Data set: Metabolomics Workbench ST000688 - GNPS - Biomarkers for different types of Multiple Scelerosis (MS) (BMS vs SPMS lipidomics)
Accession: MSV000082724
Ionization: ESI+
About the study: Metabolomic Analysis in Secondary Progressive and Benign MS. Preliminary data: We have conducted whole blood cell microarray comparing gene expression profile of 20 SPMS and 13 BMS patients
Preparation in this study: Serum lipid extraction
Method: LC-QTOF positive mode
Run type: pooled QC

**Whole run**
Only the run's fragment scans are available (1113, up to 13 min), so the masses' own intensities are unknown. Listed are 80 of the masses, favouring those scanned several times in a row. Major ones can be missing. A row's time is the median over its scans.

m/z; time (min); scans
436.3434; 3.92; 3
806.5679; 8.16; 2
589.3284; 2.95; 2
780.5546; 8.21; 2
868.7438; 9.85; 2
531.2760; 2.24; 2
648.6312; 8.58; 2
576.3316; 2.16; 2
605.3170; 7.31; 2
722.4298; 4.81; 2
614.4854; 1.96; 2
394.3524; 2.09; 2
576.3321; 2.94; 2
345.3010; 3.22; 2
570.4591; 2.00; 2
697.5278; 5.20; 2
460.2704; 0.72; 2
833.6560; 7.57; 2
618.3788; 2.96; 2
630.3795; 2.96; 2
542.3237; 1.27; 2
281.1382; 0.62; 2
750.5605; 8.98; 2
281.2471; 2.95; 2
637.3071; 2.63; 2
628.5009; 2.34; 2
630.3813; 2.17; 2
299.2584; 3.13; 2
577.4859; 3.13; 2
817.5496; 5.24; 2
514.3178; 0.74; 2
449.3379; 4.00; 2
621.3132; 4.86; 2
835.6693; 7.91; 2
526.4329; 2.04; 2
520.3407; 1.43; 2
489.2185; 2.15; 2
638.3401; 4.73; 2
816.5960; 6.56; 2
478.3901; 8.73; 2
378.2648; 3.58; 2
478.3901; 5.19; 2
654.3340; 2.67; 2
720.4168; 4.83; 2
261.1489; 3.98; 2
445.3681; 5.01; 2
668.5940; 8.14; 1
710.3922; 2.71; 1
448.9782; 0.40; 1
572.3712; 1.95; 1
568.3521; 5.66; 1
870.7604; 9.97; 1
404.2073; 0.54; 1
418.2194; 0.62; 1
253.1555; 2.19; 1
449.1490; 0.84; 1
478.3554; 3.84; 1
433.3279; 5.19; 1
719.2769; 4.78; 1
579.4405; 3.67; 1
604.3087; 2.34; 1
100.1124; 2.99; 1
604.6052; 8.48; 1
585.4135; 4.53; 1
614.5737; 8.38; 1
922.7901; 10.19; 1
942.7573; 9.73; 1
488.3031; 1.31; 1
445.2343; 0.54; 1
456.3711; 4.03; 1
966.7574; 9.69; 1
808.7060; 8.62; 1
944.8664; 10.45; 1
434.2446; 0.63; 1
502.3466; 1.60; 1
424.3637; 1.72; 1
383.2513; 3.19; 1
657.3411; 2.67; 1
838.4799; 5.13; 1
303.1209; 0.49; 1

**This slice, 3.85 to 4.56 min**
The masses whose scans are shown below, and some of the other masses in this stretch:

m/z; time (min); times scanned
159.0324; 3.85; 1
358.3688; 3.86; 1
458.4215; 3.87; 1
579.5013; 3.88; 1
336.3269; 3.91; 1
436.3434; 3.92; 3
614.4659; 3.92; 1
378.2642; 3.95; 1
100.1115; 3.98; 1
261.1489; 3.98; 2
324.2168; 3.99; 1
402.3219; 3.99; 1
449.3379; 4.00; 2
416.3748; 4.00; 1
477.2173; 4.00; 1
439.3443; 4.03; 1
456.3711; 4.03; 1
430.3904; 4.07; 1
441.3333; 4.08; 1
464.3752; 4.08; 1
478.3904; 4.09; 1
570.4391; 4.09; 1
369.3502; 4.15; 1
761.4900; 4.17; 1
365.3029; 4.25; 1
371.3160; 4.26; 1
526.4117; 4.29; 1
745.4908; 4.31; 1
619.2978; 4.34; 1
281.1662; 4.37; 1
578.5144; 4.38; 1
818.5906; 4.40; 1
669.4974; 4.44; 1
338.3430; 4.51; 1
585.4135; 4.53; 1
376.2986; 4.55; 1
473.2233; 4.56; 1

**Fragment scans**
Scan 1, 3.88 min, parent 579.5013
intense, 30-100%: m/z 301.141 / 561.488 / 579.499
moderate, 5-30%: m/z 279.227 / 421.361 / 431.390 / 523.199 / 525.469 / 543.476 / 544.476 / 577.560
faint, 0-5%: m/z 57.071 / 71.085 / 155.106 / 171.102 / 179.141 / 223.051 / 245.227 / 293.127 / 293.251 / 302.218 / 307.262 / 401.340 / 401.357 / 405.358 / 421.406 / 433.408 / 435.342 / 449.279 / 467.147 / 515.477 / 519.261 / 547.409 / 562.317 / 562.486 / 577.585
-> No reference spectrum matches. No formula scored well. Losses from the precursor: H2O to 561.488, 2 H2O to 543.476, 3 H2O to 525.469.

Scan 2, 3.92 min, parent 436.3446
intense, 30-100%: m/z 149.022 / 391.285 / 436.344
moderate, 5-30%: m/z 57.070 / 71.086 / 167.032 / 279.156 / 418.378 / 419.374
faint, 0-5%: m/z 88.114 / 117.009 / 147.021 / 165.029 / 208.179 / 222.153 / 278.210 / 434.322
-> Likely formula C26H42O4 ([M+NH4]+, ion C26H46NO4+). Confidence 0.91. Class: Benzene and substituted derivatives.
Peak formulas, by exact mass:
  m/z 57.070 C4H9+
  m/z 71.086 C5H11+
  m/z 149.022 C8H5O3+
  m/z 167.032 C8H7O4+
  m/z 278.210 C17H28NO2+
  m/z 279.156 C16H23O4+
  m/z 391.285 C24H39O4+ (loss of C2H7N)
  m/z 436.344 C26H46NO4+ precursor

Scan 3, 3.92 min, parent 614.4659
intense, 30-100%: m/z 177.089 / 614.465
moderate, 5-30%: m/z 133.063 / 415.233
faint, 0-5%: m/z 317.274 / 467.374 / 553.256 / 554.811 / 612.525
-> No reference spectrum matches. Tentative formulas, best first: C34H64NO8+, score 0.31.

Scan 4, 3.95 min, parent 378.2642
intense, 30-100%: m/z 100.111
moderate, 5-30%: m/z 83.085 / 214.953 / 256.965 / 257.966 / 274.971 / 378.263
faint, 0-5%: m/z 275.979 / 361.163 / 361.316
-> Likely formula C22H35NO4 ([M+H]+, ion C22H36NO4+). Confidence 0.85. Class: Benzene and substituted derivatives.
Peak formulas, by exact mass:
  m/z 83.085 C6H11+
  m/z 100.111 C6H14N+
  m/z 378.263 C22H36NO4+ precursor

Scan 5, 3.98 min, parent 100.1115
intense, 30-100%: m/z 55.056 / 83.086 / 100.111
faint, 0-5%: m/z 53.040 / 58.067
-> Ion formula probably C6H14N+. This scan alone may not settle the call.

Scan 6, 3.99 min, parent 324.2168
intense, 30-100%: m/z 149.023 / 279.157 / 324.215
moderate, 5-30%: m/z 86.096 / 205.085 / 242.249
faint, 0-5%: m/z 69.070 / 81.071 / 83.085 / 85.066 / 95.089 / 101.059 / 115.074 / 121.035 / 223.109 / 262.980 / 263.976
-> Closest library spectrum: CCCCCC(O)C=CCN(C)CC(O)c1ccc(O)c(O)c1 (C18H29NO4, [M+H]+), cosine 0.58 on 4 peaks; too weak to name it. Tentative formulas, best first: C18H30NO4+, score 0.46. Losses from the precursor: C2H7N to 279.157. By mass alone: 86.096 C5H12N+.

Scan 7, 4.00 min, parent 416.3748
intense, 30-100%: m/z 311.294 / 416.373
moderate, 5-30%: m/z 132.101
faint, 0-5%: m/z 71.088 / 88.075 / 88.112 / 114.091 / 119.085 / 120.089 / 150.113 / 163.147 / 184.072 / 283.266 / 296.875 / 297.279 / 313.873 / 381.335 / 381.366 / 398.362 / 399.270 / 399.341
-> Composition C24H50NO4+; not identified further. Confidence 1.00. Class: Fatty Acyls.
Peak formulas, by exact mass:
  m/z 88.075 C4H10NO+
  m/z 114.091 C6H12NO+
  m/z 119.085 C9H11+
  m/z 132.101 C6H14NO2+
  m/z 150.113 C6H16NO3+
  m/z 297.279 C19H37O2+
  m/z 311.294 C20H39O2+
  m/z 381.335 C24H45O3+ (loss of H2O + NH3)
  m/z 416.373 C24H50NO4+ precursor

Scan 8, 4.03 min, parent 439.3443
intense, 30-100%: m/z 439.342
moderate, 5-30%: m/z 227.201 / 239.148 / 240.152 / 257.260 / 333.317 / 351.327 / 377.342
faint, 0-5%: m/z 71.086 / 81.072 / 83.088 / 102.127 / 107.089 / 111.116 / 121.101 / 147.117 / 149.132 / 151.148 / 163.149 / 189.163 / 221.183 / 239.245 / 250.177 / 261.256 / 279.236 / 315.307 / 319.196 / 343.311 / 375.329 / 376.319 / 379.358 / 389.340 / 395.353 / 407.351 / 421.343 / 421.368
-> Composition C26H47O5+; not identified further. This ion alone may not settle the call. Confidence 0.94.
Peak formulas, by exact mass:
  m/z 71.086 C5H11+
  m/z 111.116 C8H15+
  m/z 121.101 C9H13+
  m/z 147.117 C11H15+
  m/z 149.132 C11H17+
  m/z 151.148 C11H19+
  m/z 189.163 C14H21+
  m/z 227.201 C14H27O2+
  m/z 261.256 C19H33+
  m/z 315.307 C23H39+
  m/z 351.327 C23H43O2+ (loss of C3H4O3)
  m/z 377.342 C25H45O2+ (loss of CH2O3)
  m/z 395.353 C25H47O3+ (loss of CO2)
  m/z 439.342 C26H47O5+ precursor

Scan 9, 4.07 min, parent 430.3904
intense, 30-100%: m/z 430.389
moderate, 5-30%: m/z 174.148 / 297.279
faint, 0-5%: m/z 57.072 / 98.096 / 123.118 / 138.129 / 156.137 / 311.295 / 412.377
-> Likely formula C25H51NO4 ([M+H]+, ion C25H52NO4+). Confidence 0.97.
Structure candidates for C25H51NO4 [M+H]+, most likely first:
  CCCCCCCCCCCCCCCC(=O)OC(C)CN(CC(C)O)CC(C)O (in silico): 17%
  not listed: 83%
Peak formulas, by exact mass:
  m/z 98.096 C6H12N+
  m/z 156.137 C9H18NO+
  m/z 174.148 C9H20NO2+
  m/z 297.279 C19H37O2+
  m/z 311.295 C20H39O2+
  m/z 412.377 C25H50NO3+ (loss of H2O)
  m/z 430.389 C25H52NO4+ precursor

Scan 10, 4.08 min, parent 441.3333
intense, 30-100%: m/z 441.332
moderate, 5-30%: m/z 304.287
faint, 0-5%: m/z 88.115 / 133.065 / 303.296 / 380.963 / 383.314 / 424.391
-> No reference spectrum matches. Tentative formulas, best first: C24H45N2O5+, score 0.08.

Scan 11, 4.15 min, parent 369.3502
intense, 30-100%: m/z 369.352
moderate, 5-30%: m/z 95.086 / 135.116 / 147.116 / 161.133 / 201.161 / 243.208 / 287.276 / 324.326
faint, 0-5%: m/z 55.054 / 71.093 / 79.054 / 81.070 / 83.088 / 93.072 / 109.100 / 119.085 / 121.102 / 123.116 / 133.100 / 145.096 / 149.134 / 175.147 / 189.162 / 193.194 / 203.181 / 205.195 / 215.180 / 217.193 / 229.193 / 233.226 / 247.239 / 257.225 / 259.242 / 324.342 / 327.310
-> Ion formula probably C27H45+. Confidence 0.80.
Peak formulas, by exact mass:
  m/z 55.054 C4H7+
  m/z 79.054 C6H7+
  m/z 81.070 C6H9+
  m/z 95.086 C7H11+
  m/z 109.100 C8H13+
  m/z 119.085 C9H11+
  m/z 121.102 C9H13+
  m/z 123.116 C9H15+
  m/z 133.100 C10H13+
  m/z 135.116 C10H15+
  m/z 147.116 C11H15+
  m/z 161.133 C12H17+
  m/z 175.147 C13H19+
  m/z 189.162 C14H21+
  m/z 193.194 C14H25+
  m/z 201.161 C15H21+
  m/z 205.195 C15H25+
  m/z 215.180 C16H23+
  m/z 217.193 C16H25+
  m/z 229.193 C17H25+
  m/z 233.226 C17H29+
  m/z 243.208 C18H27+
  m/z 247.239 C18H31+
  m/z 257.225 C19H29+
  m/z 259.242 C19H31+
  m/z 369.352 C27H45+ precursor

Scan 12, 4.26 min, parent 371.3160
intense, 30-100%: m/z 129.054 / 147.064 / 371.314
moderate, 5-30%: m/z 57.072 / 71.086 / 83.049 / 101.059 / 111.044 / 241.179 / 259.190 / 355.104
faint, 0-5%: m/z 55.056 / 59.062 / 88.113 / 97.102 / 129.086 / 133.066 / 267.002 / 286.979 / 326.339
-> Likely formula C22H42O4 ([M+H]+, ion C22H43O4+). Confidence 0.98. Class: Fatty Acyls.
Peak formulas, by exact mass:
  m/z 71.086 C5H11+
  m/z 83.049 C5H7O+
  m/z 101.059 C5H9O2+
  m/z 111.044 C6H7O2+
  m/z 129.054 C6H9O3+
  m/z 147.064 C6H11O4+
  m/z 241.179 C14H25O3+
  m/z 259.190 C14H27O4+
  m/z 371.314 C22H43O4+ precursor

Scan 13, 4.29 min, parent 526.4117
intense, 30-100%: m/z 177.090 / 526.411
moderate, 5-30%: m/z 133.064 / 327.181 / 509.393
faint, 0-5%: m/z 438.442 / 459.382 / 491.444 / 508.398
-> Formula only (level 4): C30H55NO6, [M+H]+.
Peak formulas, by exact mass:
  m/z 133.064 C9H9O+
  m/z 177.090 C11H13O2+
  m/z 327.181 C17H27O6+
  m/z 526.411 C30H56NO6+ precursor

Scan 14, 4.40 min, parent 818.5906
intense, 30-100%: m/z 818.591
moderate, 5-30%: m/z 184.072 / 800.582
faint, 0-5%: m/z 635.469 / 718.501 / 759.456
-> Likely formula C44H84NO10P ([M+H]+, ion C44H85NO10P+). Confidence 0.74. Class: Glycerophospholipids. This scan alone may not settle the call.
Peak formulas, by exact mass:
  m/z 184.072 C5H15NO4P+
  m/z 800.582 C44H83NO9P+ (loss of H2O)
  m/z 818.591 C44H85NO10P+ precursor

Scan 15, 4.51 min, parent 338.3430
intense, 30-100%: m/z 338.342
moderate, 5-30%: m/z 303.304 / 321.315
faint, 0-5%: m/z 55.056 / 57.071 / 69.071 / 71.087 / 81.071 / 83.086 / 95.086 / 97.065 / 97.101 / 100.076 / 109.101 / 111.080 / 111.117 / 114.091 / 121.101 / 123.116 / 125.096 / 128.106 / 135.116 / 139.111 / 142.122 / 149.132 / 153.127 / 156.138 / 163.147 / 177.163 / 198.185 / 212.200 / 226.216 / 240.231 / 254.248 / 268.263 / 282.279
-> C22H43NO, seen as [M+H]+: FA 22:1 amide. (fatty acid amide).
Peak formulas, by exact mass:
  m/z 69.071 C5H9+
  m/z 71.087 C5H11+
  m/z 81.071 C6H9+
  m/z 83.086 C6H11+
  m/z 95.086 C7H11+
  m/z 97.065 C6H9O+
  m/z 97.101 C7H13+
  m/z 100.076 C5H10NO+
  m/z 109.101 C8H13+
  m/z 111.080 C7H11O+
  m/z 111.117 C8H15+
  m/z 114.091 C6H12NO+
  m/z 121.101 C9H13+
  m/z 123.116 C9H15+
  m/z 125.096 C8H13O+
  m/z 128.106 C7H14NO+
  m/z 135.116 C10H15+
  m/z 139.111 C9H15O+
  m/z 142.122 C8H16NO+
  m/z 149.132 C11H17+
  m/z 156.138 C9H18NO+
  m/z 163.147 C12H19+
  m/z 177.163 C13H21+
  m/z 198.185 C12H24NO+
  m/z 212.200 C13H26NO+
  m/z 226.216 C14H28NO+
  m/z 240.231 C15H30NO+ (loss of C7H14)
  m/z 254.248 C16H32NO+ (loss of C6H12)
  m/z 303.304 C22H39+ (loss of H2O + NH3)
  m/z 321.315 C22H41O+ (loss of NH3)
  m/z 338.342 C22H44NO+ precursor

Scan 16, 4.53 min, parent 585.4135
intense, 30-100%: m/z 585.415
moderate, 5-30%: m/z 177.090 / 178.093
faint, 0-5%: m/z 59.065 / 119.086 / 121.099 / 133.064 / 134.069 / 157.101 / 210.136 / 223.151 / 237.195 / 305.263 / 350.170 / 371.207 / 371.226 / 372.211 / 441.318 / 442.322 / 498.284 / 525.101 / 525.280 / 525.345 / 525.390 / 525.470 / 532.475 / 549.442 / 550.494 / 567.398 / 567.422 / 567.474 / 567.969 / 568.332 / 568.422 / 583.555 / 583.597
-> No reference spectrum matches. Tentative formulas, best first: C31H57N2O8+, score 0.09. Losses from the precursor: C2H4O2 to 525.390.

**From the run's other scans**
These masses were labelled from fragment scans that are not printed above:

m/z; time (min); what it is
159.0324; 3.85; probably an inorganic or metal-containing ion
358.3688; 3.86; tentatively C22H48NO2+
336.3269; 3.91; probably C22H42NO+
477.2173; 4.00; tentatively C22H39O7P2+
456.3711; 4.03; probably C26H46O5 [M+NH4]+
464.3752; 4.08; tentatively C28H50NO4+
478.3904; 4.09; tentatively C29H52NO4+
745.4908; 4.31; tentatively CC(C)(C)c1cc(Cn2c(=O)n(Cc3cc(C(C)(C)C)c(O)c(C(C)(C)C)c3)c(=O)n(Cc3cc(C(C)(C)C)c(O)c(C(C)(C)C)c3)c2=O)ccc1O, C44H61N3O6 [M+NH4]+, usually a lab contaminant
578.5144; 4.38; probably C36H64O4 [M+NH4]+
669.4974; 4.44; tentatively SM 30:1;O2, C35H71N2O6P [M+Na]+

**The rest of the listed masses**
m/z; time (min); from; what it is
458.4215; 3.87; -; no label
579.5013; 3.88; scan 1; no label
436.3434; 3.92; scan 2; probably C26H42O4 [M+NH4]+
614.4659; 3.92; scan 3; no label
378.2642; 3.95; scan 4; probably C22H35NO4 [M+H]+
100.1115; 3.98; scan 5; tentatively C6H14N+
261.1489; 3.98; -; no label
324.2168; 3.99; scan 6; no label
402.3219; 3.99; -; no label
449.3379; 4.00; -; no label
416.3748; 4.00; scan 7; C24H50NO4+
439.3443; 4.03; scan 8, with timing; probably [M+H]+ of the molecule that gives 456.3711 (C26H46O5)
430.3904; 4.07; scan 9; probably C25H51NO4 [M+H]+
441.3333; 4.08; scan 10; no label
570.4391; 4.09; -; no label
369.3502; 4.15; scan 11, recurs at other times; tentatively C27H45+ (perhaps background, or a peak's tail)
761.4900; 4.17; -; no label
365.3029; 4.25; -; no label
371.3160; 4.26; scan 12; probably C22H42O4 [M+H]+
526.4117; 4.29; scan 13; probably C30H55NO6 [M+H]+
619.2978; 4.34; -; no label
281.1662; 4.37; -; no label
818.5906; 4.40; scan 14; probably C44H84NO10P [M+H]+
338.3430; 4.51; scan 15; putatively FA 22:1 amide, C22H43NO [M+H]+, usually a lab contaminant
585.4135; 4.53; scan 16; no label
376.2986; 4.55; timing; probably [M+K]+ of the molecule that gives 338.3430 (putatively FA 22:1 amide), usually a lab contaminant
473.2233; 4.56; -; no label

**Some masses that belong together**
- At 4.03 min, 2 masses probably come from one molecule, C26H46O5: 456.3711 [M+NH4]+ and 439.3443 [M+H]+.
- At 4.51 min, 2 masses probably come from one molecule, putatively FA 22:1 amide (C22H43NO), usually a lab contaminant: 338.3430 [M+H]+ and 376.2986 [M+K]+.